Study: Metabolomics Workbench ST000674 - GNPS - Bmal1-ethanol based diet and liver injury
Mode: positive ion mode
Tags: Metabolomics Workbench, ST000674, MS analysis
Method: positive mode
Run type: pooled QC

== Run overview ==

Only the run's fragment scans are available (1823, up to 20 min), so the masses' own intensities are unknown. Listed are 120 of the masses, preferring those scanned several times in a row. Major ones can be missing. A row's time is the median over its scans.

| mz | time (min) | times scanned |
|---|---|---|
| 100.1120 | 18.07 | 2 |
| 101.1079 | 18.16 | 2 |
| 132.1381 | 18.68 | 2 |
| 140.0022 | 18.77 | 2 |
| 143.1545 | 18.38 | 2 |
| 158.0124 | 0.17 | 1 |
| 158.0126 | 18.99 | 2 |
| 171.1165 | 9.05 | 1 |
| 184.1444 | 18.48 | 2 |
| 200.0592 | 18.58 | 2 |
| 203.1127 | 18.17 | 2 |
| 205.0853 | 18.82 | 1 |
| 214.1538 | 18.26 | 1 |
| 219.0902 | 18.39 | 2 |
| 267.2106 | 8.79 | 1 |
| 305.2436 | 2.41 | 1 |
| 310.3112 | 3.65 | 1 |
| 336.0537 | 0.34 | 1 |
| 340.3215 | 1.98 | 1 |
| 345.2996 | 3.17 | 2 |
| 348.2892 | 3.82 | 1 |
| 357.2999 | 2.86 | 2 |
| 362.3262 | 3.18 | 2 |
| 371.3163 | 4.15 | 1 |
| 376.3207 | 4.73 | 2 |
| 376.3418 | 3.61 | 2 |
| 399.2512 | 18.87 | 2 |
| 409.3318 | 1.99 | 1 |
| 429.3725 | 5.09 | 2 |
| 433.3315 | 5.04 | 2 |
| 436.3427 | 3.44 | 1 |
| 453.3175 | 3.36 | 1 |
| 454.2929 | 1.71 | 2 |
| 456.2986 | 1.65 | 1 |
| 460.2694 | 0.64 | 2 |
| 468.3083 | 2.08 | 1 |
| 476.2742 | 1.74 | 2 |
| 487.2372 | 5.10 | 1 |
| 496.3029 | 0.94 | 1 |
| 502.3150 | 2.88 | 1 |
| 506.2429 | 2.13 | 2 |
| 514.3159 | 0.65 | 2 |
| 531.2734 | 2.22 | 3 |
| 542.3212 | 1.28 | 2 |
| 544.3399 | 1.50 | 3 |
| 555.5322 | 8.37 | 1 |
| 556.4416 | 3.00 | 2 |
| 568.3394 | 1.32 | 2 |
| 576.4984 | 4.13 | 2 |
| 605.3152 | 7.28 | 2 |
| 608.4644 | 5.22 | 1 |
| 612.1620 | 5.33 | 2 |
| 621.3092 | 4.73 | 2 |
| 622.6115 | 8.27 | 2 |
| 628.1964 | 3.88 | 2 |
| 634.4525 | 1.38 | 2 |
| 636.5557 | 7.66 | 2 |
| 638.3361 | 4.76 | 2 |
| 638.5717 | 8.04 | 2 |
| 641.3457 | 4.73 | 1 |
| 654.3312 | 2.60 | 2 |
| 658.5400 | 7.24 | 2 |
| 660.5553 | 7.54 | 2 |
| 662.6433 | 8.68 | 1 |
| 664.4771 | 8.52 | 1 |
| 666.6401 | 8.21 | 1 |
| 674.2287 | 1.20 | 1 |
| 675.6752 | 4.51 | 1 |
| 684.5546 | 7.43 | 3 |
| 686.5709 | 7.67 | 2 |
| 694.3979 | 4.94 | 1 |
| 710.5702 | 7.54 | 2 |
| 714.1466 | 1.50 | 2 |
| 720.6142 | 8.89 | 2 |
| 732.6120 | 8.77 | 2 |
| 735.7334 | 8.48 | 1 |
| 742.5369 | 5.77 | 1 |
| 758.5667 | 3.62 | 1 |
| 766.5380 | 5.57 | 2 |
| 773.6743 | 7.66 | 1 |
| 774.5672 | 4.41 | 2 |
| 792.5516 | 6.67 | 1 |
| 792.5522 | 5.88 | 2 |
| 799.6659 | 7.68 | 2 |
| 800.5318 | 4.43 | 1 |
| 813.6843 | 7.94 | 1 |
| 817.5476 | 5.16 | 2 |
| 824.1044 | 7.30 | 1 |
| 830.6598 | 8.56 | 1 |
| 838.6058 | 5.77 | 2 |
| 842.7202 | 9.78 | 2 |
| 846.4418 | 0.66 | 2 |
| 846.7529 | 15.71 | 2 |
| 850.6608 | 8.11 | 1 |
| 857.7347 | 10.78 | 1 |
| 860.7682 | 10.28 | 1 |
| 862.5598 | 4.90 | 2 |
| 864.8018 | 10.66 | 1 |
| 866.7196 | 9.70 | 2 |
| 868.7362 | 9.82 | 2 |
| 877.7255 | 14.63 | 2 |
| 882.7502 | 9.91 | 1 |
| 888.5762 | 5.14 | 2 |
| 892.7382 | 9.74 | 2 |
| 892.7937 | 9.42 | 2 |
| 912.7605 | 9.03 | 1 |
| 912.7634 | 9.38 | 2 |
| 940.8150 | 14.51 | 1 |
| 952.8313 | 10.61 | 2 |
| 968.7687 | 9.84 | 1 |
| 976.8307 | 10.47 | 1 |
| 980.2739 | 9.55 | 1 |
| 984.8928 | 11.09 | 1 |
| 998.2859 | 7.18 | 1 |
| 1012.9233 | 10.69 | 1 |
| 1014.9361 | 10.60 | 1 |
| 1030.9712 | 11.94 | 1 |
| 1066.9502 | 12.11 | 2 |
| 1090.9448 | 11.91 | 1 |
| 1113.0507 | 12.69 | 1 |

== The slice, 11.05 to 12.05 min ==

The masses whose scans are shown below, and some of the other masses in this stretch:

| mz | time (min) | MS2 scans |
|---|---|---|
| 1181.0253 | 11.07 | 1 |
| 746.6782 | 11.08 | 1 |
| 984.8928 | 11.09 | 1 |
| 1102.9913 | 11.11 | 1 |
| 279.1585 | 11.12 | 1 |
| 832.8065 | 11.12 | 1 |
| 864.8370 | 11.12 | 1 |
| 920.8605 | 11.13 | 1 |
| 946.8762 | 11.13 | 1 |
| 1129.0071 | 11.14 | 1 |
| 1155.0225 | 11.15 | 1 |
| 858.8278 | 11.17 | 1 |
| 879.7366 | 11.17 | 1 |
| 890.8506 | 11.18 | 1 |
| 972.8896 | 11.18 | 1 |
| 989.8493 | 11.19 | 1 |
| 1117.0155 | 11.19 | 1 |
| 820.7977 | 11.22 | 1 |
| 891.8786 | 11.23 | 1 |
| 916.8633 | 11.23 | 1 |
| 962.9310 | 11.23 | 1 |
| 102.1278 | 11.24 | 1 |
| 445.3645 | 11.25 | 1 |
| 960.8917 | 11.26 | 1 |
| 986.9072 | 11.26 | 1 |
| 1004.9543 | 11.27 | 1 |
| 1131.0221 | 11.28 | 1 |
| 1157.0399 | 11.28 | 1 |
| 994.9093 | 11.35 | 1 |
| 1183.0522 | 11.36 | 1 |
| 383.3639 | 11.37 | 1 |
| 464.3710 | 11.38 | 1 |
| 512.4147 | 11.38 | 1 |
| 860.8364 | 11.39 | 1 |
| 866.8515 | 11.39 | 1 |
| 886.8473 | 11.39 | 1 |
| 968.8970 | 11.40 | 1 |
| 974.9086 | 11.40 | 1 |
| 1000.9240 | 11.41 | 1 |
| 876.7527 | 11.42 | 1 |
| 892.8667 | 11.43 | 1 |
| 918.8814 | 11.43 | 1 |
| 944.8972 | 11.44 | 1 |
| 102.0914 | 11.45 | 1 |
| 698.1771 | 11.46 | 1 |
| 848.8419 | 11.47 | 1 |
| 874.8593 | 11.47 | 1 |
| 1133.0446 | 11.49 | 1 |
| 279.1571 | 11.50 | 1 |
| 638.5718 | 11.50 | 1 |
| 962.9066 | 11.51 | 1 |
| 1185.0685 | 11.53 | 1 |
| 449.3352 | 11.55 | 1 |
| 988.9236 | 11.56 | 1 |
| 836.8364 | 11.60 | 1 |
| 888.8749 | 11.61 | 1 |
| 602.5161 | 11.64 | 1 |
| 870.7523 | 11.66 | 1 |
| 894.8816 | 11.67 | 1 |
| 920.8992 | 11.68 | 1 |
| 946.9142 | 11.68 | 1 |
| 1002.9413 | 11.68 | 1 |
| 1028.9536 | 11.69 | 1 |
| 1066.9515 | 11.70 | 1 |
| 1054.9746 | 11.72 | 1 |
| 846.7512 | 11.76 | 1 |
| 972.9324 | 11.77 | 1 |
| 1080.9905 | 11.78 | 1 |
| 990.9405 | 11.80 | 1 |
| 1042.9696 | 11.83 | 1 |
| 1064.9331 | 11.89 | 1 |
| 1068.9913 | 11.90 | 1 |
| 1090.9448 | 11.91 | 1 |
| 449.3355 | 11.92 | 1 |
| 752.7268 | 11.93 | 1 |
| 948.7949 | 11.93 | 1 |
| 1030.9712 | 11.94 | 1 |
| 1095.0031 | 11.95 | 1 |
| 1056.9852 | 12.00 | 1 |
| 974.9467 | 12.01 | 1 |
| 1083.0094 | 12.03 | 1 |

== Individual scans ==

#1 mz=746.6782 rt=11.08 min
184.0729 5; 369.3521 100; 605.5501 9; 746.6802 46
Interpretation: CE 24:4, C51H84O2, [M+NH4]+; cholesteryl ester by its class-specific fragments.
Peaks:
  m/z 369.3521 C27H45+
  m/z 746.6802 C51H88NO2+ precursor

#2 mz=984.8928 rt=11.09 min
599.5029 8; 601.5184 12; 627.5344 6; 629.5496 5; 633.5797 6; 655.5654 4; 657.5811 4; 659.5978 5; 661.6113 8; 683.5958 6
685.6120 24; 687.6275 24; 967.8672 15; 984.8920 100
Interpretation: Lipid: TG 60:4 (C63H114O6, [M+NH4]+).
Peaks:
  m/z 599.5029 C39H67O4+
  m/z 601.5184 C39H69O4+
  m/z 627.5344 C41H71O4+
  m/z 629.5496 C41H73O4+
  m/z 633.5797 C41H77O4+
  m/z 655.5654 C43H75O4+
  m/z 657.5811 C43H77O4+
  m/z 659.5978 C43H79O4+
  m/z 661.6113 C43H81O4+
  m/z 683.5958 C45H79O4+
  m/z 685.6120 C45H81O4+
  m/z 687.6275 C45H83O4+
  m/z 967.8672 C63H115O6+ (NH3 lost)
  m/z 984.8920 C63H118NO6+ precursor

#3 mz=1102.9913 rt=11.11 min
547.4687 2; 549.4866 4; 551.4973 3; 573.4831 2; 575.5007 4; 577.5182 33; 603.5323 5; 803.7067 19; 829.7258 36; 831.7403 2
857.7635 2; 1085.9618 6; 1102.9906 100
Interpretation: Best ion formula, uncertain: C69H132NO8+.

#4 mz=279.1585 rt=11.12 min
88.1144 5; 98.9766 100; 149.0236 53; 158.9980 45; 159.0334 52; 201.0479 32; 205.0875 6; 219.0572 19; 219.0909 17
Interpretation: Probably not a sample metabolite as such: calcium adduct ion, CaC10H27N2O4+. Confidence 0.73.

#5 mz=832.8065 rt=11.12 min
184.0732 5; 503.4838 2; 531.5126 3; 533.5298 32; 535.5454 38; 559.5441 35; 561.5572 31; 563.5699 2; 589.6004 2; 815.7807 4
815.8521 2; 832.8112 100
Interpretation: Losses from the precursor: NH3 to 815.7807. Formula: undetermined. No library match. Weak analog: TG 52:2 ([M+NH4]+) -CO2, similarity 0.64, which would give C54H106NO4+.

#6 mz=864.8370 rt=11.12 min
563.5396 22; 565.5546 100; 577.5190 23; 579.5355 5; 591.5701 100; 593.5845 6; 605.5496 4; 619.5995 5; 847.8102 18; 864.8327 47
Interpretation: Best ion formula, uncertain: C55H110NO5+.
Peaks:
  m/z 563.5396 C37H71O3+
  m/z 565.5546 C37H73O3+
  m/z 579.5355 C37H71O4+
  m/z 591.5701 C39H75O3+
  m/z 593.5845 C39H77O3+
  m/z 619.5995 C41H79O3+
  m/z 847.8102 C55H107O5+ (NH3 lost)
  m/z 864.8327 C55H110NO5+ precursor

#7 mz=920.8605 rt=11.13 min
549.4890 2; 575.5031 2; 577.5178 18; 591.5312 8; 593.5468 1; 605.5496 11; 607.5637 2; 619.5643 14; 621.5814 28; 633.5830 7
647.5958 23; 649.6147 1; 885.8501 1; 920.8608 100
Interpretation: triacylglycerol; TG 55:1; C58H110O6; [M+NH4]+.
Peaks:
  m/z 549.4890 C35H65O4+
  m/z 577.5178 C37H69O4+
  m/z 591.5312 C38H71O4+
  m/z 593.5468 C38H73O4+
  m/z 605.5496 C39H73O4+
  m/z 607.5637 C39H75O4+
  m/z 619.5643 C40H75O4+
  m/z 621.5814 C40H77O4+
  m/z 633.5830 C41H77O4+
  m/z 647.5958 C42H79O4+
  m/z 649.6147 C42H81O4+
  m/z 920.8608 C58H114NO6+ precursor

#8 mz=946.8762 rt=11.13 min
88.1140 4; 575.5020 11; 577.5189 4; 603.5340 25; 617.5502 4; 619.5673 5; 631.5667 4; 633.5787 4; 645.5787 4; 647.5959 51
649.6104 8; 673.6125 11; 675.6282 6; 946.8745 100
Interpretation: Lipid: TG 57:2 (C60H112O6, [M+NH4]+).
Peaks:
  m/z 575.5020 C37H67O4+
  m/z 577.5189 C37H69O4+
  m/z 603.5340 C39H71O4+
  m/z 617.5502 C40H73O4+
  m/z 619.5673 C40H75O4+
  m/z 631.5667 C41H75O4+
  m/z 633.5787 C41H77O4+
  m/z 645.5787 C42H77O4+
  m/z 647.5959 C42H79O4+
  m/z 649.6104 C42H81O4+
  m/z 673.6125 C44H81O4+
  m/z 675.6282 C44H83O4+
  m/z 946.8745 C60H116NO6+ precursor

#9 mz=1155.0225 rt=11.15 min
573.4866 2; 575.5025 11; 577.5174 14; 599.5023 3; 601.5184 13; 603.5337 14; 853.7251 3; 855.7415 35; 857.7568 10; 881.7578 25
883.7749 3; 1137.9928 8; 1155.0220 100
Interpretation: C73H136NO8+; most likely C73H132O8 as [M+NH4]+. No structure assigned. Confidence 0.99. Class: Glycerolipids.
Possible structures for C73H132O8 [M+NH4]+ (probability):
  CCCCCC=CCC=CCCCCCCCC(=O)OCC(COC(=O)CCCCCCCC=CCC=CCCCCC)OC(=O)CCCCCCCC(CCCCCCCCC)OC(=O)CCCCCCCCCCCCCCC 22%
  CCCCCC=CCC=CCCCCCCCC(=O)OCC(COC(=O)CCCCCCCC=CCC=CCCCCC)OC(=O)CCCCCC(CCCCCCCCCCC)OC(=O)CCCCCCCCCCCCCCC 18%
  CCCCCC=CCC=CCCCCCCCC(=O)OCC(COC(=O)CCCCCCCC=CCC=CCCCCC)OC(=O)CCCC(CCCCCCCCCCCCC)OC(=O)CCCCCCCCCCCCCCC 13%
  something else 47%
Peaks:
  m/z 853.7251 C55H97O6+
  m/z 855.7415 C55H99O6+
  m/z 857.7568 C55H101O6+
  m/z 881.7578 C57H101O6+
  m/z 883.7749 C57H103O6+
  m/z 1137.9928 C73H133O8+ (NH3 lost)
  m/z 1155.0220 C73H136NO8+ precursor

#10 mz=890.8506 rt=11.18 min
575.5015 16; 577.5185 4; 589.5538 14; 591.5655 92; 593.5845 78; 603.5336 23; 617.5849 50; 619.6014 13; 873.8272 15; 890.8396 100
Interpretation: Ion formula C57H112NO5+; adduct and structure open. Confidence 0.99.
Peaks:
  m/z 577.5185 C37H69O4+
  m/z 589.5538 C39H73O3+
  m/z 593.5845 C39H77O3+
  m/z 617.5849 C41H77O3+
  m/z 619.6014 C41H79O3+
  m/z 873.8272 C57H109O5+ (NH3 lost)

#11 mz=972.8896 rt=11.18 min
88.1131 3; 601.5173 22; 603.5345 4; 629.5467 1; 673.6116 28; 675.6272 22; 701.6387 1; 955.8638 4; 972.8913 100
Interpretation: Ion formula C62H118NO6+; adduct and structure open. Confidence 1.00.
Peaks:
  m/z 601.5173 C39H69O4+
  m/z 603.5345 C39H71O4+
  m/z 629.5467 C41H73O4+
  m/z 673.6116 C44H81O4+
  m/z 675.6272 C44H83O4+
  m/z 955.8638 C62H115O6+ (NH3 lost)
  m/z 972.8913 C62H118NO6+ precursor

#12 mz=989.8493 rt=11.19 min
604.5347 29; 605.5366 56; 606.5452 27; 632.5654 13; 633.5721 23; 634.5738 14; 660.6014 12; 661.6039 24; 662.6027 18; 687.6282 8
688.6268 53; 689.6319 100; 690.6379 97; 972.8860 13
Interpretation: Best ion formula, uncertain: C63H114NaO6+. Another ion of the same compound would help confirm this.

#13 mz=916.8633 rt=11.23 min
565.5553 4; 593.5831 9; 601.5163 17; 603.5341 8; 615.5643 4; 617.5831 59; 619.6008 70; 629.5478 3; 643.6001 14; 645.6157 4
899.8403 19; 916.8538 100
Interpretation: Losses from the precursor: NH3 to 899.8403. Formula: undetermined. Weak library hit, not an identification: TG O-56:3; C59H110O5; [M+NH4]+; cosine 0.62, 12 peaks.

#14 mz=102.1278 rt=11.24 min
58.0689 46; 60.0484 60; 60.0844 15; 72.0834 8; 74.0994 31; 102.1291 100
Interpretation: Best ion formula, uncertain: C6H16N+. Some main peaks are unassigned, so the spectrum may be mixed.

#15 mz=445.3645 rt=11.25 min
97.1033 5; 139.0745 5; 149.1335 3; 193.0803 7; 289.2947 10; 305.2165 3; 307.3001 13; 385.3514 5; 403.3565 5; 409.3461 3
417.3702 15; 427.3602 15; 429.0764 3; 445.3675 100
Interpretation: Best ion formula, uncertain: C29H49O3+. This scan alone may not settle the call. Confidence 0.83.
Possible structures for C29H48O3 [M+H]+ (probability):
  CC(=O)Oc1cc(C)c2c(c1)CCC(C)(CCCC(C)CCCC(C)CCCC(C)C)O2 7%
  CC(=CCC1=C(C)C(=O)C2(C)OC2(C)C1=O)CCCC(C)CCCC(C)CCCC(C)C 3%
  something else 90%
Peaks:
  m/z 139.0745 C8H11O2+
  m/z 149.1335 C11H17+
  m/z 307.3001 C21H39O+
  m/z 403.3565 C27H47O2+ (C2H2O lost)
  m/z 409.3461 C29H45O+ (2 H2O lost)
  m/z 417.3702 C28H49O2+ (CO lost)
  m/z 427.3602 C29H47O2+ (H2O lost)
  m/z 445.3675 C29H49O3+ precursor

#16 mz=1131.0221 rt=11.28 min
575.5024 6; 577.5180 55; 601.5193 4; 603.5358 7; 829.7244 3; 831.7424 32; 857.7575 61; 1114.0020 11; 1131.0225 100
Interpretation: C71H136NO8+; most likely C71H132O8 as [M+NH4]+. No structure assigned. Confidence 0.84. Class: Glycerolipids.
Peaks:
  m/z 829.7244 C53H97O6+
  m/z 831.7424 C53H99O6+
  m/z 857.7575 C55H101O6+
  m/z 1114.0020 C71H133O8+ (NH3 lost)
  m/z 1131.0225 C71H136NO8+ precursor

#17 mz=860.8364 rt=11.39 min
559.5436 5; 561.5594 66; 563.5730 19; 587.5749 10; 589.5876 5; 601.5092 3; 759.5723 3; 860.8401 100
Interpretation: Best ion formula, uncertain: C56H110NO4+. Confidence 0.52.
Peaks:
  m/z 559.5436 C38H71O2+
  m/z 561.5594 C38H73O2+
  m/z 563.5730 C38H75O2+
  m/z 587.5749 C40H75O2+
  m/z 860.8401 C56H110NO4+ precursor

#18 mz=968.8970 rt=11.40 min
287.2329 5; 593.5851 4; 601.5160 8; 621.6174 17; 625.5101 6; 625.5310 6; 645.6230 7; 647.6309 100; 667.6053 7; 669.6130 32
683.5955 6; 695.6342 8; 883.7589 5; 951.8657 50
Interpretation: Formula: undetermined. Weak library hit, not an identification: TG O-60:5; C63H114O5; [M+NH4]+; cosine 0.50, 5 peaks.

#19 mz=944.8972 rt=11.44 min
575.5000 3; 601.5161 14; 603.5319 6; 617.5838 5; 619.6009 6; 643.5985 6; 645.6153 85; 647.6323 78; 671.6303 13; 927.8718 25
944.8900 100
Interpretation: Losses from the precursor: NH3 to 927.8718. Formula: undetermined. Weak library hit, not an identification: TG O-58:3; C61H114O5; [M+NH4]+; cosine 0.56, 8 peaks.

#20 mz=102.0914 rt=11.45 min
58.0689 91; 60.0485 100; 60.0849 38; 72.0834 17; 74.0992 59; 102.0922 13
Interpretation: Best ion formula, uncertain: C5H12NO+.

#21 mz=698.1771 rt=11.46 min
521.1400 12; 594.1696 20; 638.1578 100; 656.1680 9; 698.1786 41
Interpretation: Losses from the precursor: C2H4O2 to 638.1578. Ranked ion formulas (unconfirmed): C26H36NO21+, score 0.14. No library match.

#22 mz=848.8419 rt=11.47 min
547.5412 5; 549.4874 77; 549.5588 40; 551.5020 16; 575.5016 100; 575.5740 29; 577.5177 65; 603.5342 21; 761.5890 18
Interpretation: Ion formula C55H110NO4+; adduct and structure open. Another ion of the same compound would help confirm this.

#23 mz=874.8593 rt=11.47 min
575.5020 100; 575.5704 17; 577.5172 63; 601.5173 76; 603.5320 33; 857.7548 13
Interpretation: Best ion formula, uncertain: C57H112NO4+. Another ion of the same compound would help confirm this.

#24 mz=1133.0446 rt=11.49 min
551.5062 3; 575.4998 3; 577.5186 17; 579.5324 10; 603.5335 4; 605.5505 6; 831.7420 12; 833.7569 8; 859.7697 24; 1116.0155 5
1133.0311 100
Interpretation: Tentatively CCCCCCCCC=CCCCCCCCC(=O)OCC(COC(=O)CCCCCCCCCCCCCCC)OC(=O)CCCCCCCCCCC(CCCCCC)OC(=O)CCCCCCCCCCCCCCC or a related isomer (C71H134O8, [M+NH4]+). Confidence 0.53. Class: Glycerolipids.
Possible structures for C71H134O8 [M+NH4]+ (probability):
  CCCCCCCCC=CCCCCCCCC(=O)OCC(COC(=O)CCCCCCCCCCCCCCC)OC(=O)CCCCCCCCCCC(CCCCCC)OC(=O)CCCCCCCCCCCCCCC 36%
  CCCCCCCCC=CCCCCCCCC(=O)OCC(COC(=O)CCCCCCCCCCCCCCCCC)OC(=O)CCCCCCCCC(CCCCCC)OC(=O)CCCCCCCCCCCCCCC 17%
  CCCCCCCCC=CCCCCCCCC(=O)OC(COC(=O)CCCCCCCCCCCCCCC)COC(=O)CCCCCCCC(CCCCCCCCC)OC(=O)CCCCCCCCCCCCCCC (in silico) 3%
  something else 44%
Peaks:
  m/z 831.7420 C53H99O6+
  m/z 833.7569 C53H101O6+
  m/z 859.7697 C55H103O6+
  m/z 1116.0155 C71H135O8+ (NH3 lost)
  m/z 1133.0311 C71H138NO8+ precursor

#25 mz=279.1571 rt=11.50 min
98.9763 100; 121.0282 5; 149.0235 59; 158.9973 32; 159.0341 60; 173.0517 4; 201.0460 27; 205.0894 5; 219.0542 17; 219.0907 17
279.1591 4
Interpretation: Probably not a sample metabolite as such: calcium adduct ion, CaC10H27N2O4+. Confidence 0.73.

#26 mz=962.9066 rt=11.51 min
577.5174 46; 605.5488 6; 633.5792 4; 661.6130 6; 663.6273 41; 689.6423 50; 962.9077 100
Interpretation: Lipid: TG 58:1 (C61H116O6, [M+NH4]+).
Peaks:
  m/z 577.5174 C37H69O4+
  m/z 605.5488 C39H73O4+
  m/z 633.5792 C41H77O4+
  m/z 661.6130 C43H81O4+
  m/z 663.6273 C43H83O4+
  m/z 689.6423 C45H85O4+
  m/z 962.9077 C61H120NO6+ precursor

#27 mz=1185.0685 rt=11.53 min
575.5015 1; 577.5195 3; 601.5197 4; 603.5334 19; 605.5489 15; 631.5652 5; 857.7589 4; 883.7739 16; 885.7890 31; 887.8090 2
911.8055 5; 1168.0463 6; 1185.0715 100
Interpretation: Best ion formula, uncertain: C75H140NO8+. What was isolated is the M+2 isotope of that ion. Confidence 0.56.

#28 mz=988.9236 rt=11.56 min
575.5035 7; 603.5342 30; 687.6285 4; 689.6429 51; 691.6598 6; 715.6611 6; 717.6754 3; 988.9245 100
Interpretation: triacylglycerol; TG 60:2; C63H118O6; [M+NH4]+.
Peaks:
  m/z 575.5035 C37H67O4+
  m/z 603.5342 C39H71O4+
  m/z 687.6285 C45H83O4+
  m/z 689.6429 C45H85O4+
  m/z 691.6598 C45H87O4+
  m/z 715.6611 C47H87O4+
  m/z 717.6754 C47H89O4+
  m/z 988.9245 C63H122NO6+ precursor

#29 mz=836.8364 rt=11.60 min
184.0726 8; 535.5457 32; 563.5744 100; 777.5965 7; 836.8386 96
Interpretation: Best ion formula, uncertain: C54H110NO4+. Confidence 0.58. Class: Fatty Acyls.
Possible structures for C54H106O4 [M+NH4]+ (probability):
  octadecyl 12-octadecanoyloxyoctadecanoate, CCCCCCCCCCCCCCCCCCOC(=O)CCCCCCCCCCC(CCCCCC)OC(=O)CCCCCCCCCCCCCCCCC 7%
  16-methylheptadecyl 12-octadecanoyloxyoctadecanoate, CCCCCCCCCCCCCCCCCC(=O)OC(CCCCCC)CCCCCCCCCCC(=O)OCCCCCCCCCCCCCCCC(C)C 5%
  something else 88%
Peaks:
  m/z 535.5457 C36H71O2+
  m/z 563.5744 C38H75O2+
  m/z 836.8386 C54H110NO4+ precursor

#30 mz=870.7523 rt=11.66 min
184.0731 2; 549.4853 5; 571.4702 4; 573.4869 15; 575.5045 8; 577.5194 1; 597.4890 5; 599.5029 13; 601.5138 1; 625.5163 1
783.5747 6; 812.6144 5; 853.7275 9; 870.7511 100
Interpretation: Lipid: TG 52:5 (C55H96O6, [M+NH4]+).
Peaks:
  m/z 549.4853 C35H65O4+
  m/z 571.4702 C37H63O4+
  m/z 573.4869 C37H65O4+
  m/z 575.5045 C37H67O4+
  m/z 577.5194 C37H69O4+
  m/z 597.4890 C39H65O4+
  m/z 599.5029 C39H67O4+
  m/z 625.5163 C41H69O4+
  m/z 853.7275 C55H97O6+ (NH3 lost)
  m/z 870.7511 C55H100NO6+ precursor

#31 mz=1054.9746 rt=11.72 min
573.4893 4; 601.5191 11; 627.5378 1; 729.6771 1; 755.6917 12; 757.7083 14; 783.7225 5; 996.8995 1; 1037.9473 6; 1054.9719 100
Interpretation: Best ion formula, uncertain: C68H128NO6+.
Peaks:
  m/z 601.5191 C39H69O4+
  m/z 627.5378 C41H71O4+
  m/z 729.6771 C48H89O4+
  m/z 755.6917 C50H91O4+
  m/z 757.7083 C50H93O4+
  m/z 783.7225 C52H95O4+
  m/z 996.8995 C64H118NO6+ (C4H10 lost)
  m/z 1037.9473 C68H125O6+ (NH3 lost)
  m/z 1054.9719 C68H128NO6+ precursor

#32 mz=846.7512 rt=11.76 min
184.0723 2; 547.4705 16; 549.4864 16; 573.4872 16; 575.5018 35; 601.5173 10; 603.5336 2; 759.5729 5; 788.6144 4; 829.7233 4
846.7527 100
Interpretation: [M+NH4]+ of TG 50:3, C53H96O6 (rule-based lipid annotation).
Peaks:
  m/z 547.4705 C35H63O4+
  m/z 549.4864 C35H65O4+
  m/z 573.4872 C37H65O4+
  m/z 575.5018 C37H67O4+
  m/z 601.5173 C39H69O4+
  m/z 603.5336 C39H71O4+
  m/z 829.7233 C53H97O6+ (NH3 lost)
  m/z 846.7527 C53H100NO6+ precursor

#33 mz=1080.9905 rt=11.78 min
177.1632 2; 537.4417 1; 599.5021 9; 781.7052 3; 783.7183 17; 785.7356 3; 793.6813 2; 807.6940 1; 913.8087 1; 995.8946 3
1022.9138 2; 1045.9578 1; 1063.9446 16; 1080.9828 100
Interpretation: C70H130NO6+; most likely C70H126O6 as [M+NH4]+. No structure assigned. Confidence 0.87. Class: Glycerolipids.
Peaks:
  m/z 177.1632 C13H21+
  m/z 599.5021 C39H67O4+
  m/z 781.7052 C52H93O4+
  m/z 783.7183 C52H95O4+
  m/z 785.7356 C52H97O4+
  m/z 995.8946 C65H119O6+ (C5H11N lost)
  m/z 1022.9138 C66H120NO6+ (C4H10 lost)
  m/z 1045.9578 C70H125O5+ (H2O + NH3 lost)
  m/z 1080.9828 C70H130NO6+ precursor

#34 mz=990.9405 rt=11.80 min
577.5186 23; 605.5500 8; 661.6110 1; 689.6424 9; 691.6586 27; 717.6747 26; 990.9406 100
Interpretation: Level 3: TG 60:1 | C63H120O6 | [M+NH4]+.
Peaks:
  m/z 577.5186 C37H69O4+
  m/z 605.5500 C39H73O4+
  m/z 661.6110 C43H81O4+
  m/z 689.6424 C45H85O4+
  m/z 691.6586 C45H87O4+
  m/z 717.6747 C47H89O4+
  m/z 990.9406 C63H124NO6+ precursor

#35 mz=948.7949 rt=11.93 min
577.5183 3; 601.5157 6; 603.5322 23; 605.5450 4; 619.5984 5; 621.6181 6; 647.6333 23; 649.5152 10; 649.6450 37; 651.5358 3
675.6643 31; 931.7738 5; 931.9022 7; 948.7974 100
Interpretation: [M+NH4]+ of TG 58:8, C61H102O6 (rule-based lipid annotation).
Peaks:
  m/z 577.5183 C37H69O4+
  m/z 601.5157 C39H69O4+
  m/z 603.5322 C39H71O4+
  m/z 621.6181 C41H81O3+
  m/z 647.6333 C43H83O3+
  m/z 649.5152 C43H69O4+
  m/z 651.5358 C43H71O4+
  m/z 675.6643 C45H87O3+
  m/z 931.7738 C61H103O6+ (NH3 lost)
  m/z 948.7974 C61H106NO6+ precursor

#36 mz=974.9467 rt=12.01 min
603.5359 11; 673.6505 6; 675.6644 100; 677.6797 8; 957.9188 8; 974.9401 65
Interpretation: Formula: undetermined. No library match. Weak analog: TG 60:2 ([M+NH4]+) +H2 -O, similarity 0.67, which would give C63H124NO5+.

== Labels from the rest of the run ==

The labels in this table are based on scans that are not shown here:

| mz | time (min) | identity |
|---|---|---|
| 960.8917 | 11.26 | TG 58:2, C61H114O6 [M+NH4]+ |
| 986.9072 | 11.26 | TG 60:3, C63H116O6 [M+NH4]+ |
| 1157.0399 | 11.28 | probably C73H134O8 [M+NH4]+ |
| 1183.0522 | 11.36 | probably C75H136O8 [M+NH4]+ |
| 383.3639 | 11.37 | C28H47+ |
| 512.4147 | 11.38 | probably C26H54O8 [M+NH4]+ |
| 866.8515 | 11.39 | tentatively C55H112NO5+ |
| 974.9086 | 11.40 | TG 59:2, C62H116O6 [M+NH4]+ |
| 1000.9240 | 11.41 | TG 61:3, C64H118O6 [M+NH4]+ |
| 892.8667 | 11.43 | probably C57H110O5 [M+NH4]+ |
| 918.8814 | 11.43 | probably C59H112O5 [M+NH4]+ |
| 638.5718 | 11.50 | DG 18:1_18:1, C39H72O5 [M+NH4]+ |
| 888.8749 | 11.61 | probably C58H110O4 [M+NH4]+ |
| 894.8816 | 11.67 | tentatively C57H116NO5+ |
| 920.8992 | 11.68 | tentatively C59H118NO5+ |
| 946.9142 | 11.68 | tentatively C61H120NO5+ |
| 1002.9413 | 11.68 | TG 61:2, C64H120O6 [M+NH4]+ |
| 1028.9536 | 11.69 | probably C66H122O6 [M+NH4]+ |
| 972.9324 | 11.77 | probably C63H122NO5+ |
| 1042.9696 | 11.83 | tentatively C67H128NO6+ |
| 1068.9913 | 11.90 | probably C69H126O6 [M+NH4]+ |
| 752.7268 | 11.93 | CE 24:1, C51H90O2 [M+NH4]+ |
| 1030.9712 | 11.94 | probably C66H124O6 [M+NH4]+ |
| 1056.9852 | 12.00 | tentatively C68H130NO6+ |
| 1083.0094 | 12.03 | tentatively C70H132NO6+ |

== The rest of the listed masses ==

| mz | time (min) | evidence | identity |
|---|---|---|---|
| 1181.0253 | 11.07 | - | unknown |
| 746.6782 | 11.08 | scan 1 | CE 24:4, C51H84O2 [M+NH4]+ |
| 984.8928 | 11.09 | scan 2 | TG 60:4, C63H114O6 [M+NH4]+ |
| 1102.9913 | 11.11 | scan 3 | tentatively C69H132NO8+ |
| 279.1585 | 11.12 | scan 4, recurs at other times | probably a calcium adduct ion (perhaps background, or a peak's tail) |
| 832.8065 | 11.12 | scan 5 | unknown |
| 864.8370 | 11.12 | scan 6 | tentatively C55H110NO5+ |
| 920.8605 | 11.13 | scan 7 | TG 55:1, C58H110O6 [M+NH4]+ |
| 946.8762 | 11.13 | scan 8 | TG 57:2, C60H112O6 [M+NH4]+ |
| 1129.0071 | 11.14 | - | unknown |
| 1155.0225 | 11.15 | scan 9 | probably C73H132O8 [M+NH4]+ |
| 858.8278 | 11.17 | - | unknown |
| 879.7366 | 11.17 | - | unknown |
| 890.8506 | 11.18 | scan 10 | C57H112NO5+ |
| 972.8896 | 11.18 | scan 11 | C62H118NO6+ |
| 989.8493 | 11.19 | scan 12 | tentatively C63H114NaO6+ |
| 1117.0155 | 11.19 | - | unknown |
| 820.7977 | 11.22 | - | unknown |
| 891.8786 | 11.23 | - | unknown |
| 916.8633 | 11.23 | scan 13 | unknown |
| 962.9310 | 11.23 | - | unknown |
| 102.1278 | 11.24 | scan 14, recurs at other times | tentatively C6H16N+ (the spectrum may be mixed) (perhaps background, or a peak's tail) |
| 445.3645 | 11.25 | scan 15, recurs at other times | tentatively C29H49O3+ (perhaps background, or a peak's tail) |
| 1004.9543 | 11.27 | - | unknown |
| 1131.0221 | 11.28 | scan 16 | probably C71H132O8 [M+NH4]+ |
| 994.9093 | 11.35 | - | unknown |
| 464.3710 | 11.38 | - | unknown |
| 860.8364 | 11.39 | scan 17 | tentatively C56H110NO4+ |
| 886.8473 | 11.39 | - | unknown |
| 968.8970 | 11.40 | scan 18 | unknown |
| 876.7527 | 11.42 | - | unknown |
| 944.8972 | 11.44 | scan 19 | unknown |
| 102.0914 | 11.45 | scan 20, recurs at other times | tentatively C5H12NO+ (perhaps background, or a peak's tail) |
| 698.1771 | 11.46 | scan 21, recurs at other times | unknown (perhaps background, or a peak's tail) |
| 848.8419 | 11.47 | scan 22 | probably C55H110NO4+ |
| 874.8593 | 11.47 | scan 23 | tentatively C57H112NO4+ |
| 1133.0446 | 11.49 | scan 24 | tentatively CCCCCCCCC=CCCCCCCCC(=O)OCC(COC(=O)CCCCCCCCCCCCCCC)OC(=O)CCCCCCCCCCC(CCCCCC)OC(=O)CCCCCCCCCCCCCCC or an isomer, C71H134O8 [M+NH4]+ |
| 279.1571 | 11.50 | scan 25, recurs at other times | probably a calcium adduct ion (perhaps background, or a peak's tail) |
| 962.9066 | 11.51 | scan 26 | TG 58:1, C61H116O6 [M+NH4]+ |
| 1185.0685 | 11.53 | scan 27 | perhaps an isotope peak of C75H140NO8+ |
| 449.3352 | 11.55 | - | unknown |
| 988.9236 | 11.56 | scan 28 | TG 60:2, C63H118O6 [M+NH4]+ |
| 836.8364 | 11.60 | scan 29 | tentatively C54H110NO4+ |
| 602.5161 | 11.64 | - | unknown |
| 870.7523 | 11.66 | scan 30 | TG 52:5, C55H96O6 [M+NH4]+ |
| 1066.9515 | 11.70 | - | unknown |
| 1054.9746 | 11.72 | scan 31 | tentatively C68H128NO6+ |
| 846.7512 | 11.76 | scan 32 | TG 50:3, C53H96O6 [M+NH4]+ |
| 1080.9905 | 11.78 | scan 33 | probably C70H126O6 [M+NH4]+ |
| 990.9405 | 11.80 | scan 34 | TG 60:1, C63H120O6 [M+NH4]+ |
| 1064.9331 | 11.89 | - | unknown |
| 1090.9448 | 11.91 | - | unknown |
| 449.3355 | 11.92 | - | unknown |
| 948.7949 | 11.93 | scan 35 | TG 58:8, C61H102O6 [M+NH4]+ |
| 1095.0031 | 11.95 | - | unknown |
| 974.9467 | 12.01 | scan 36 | unknown |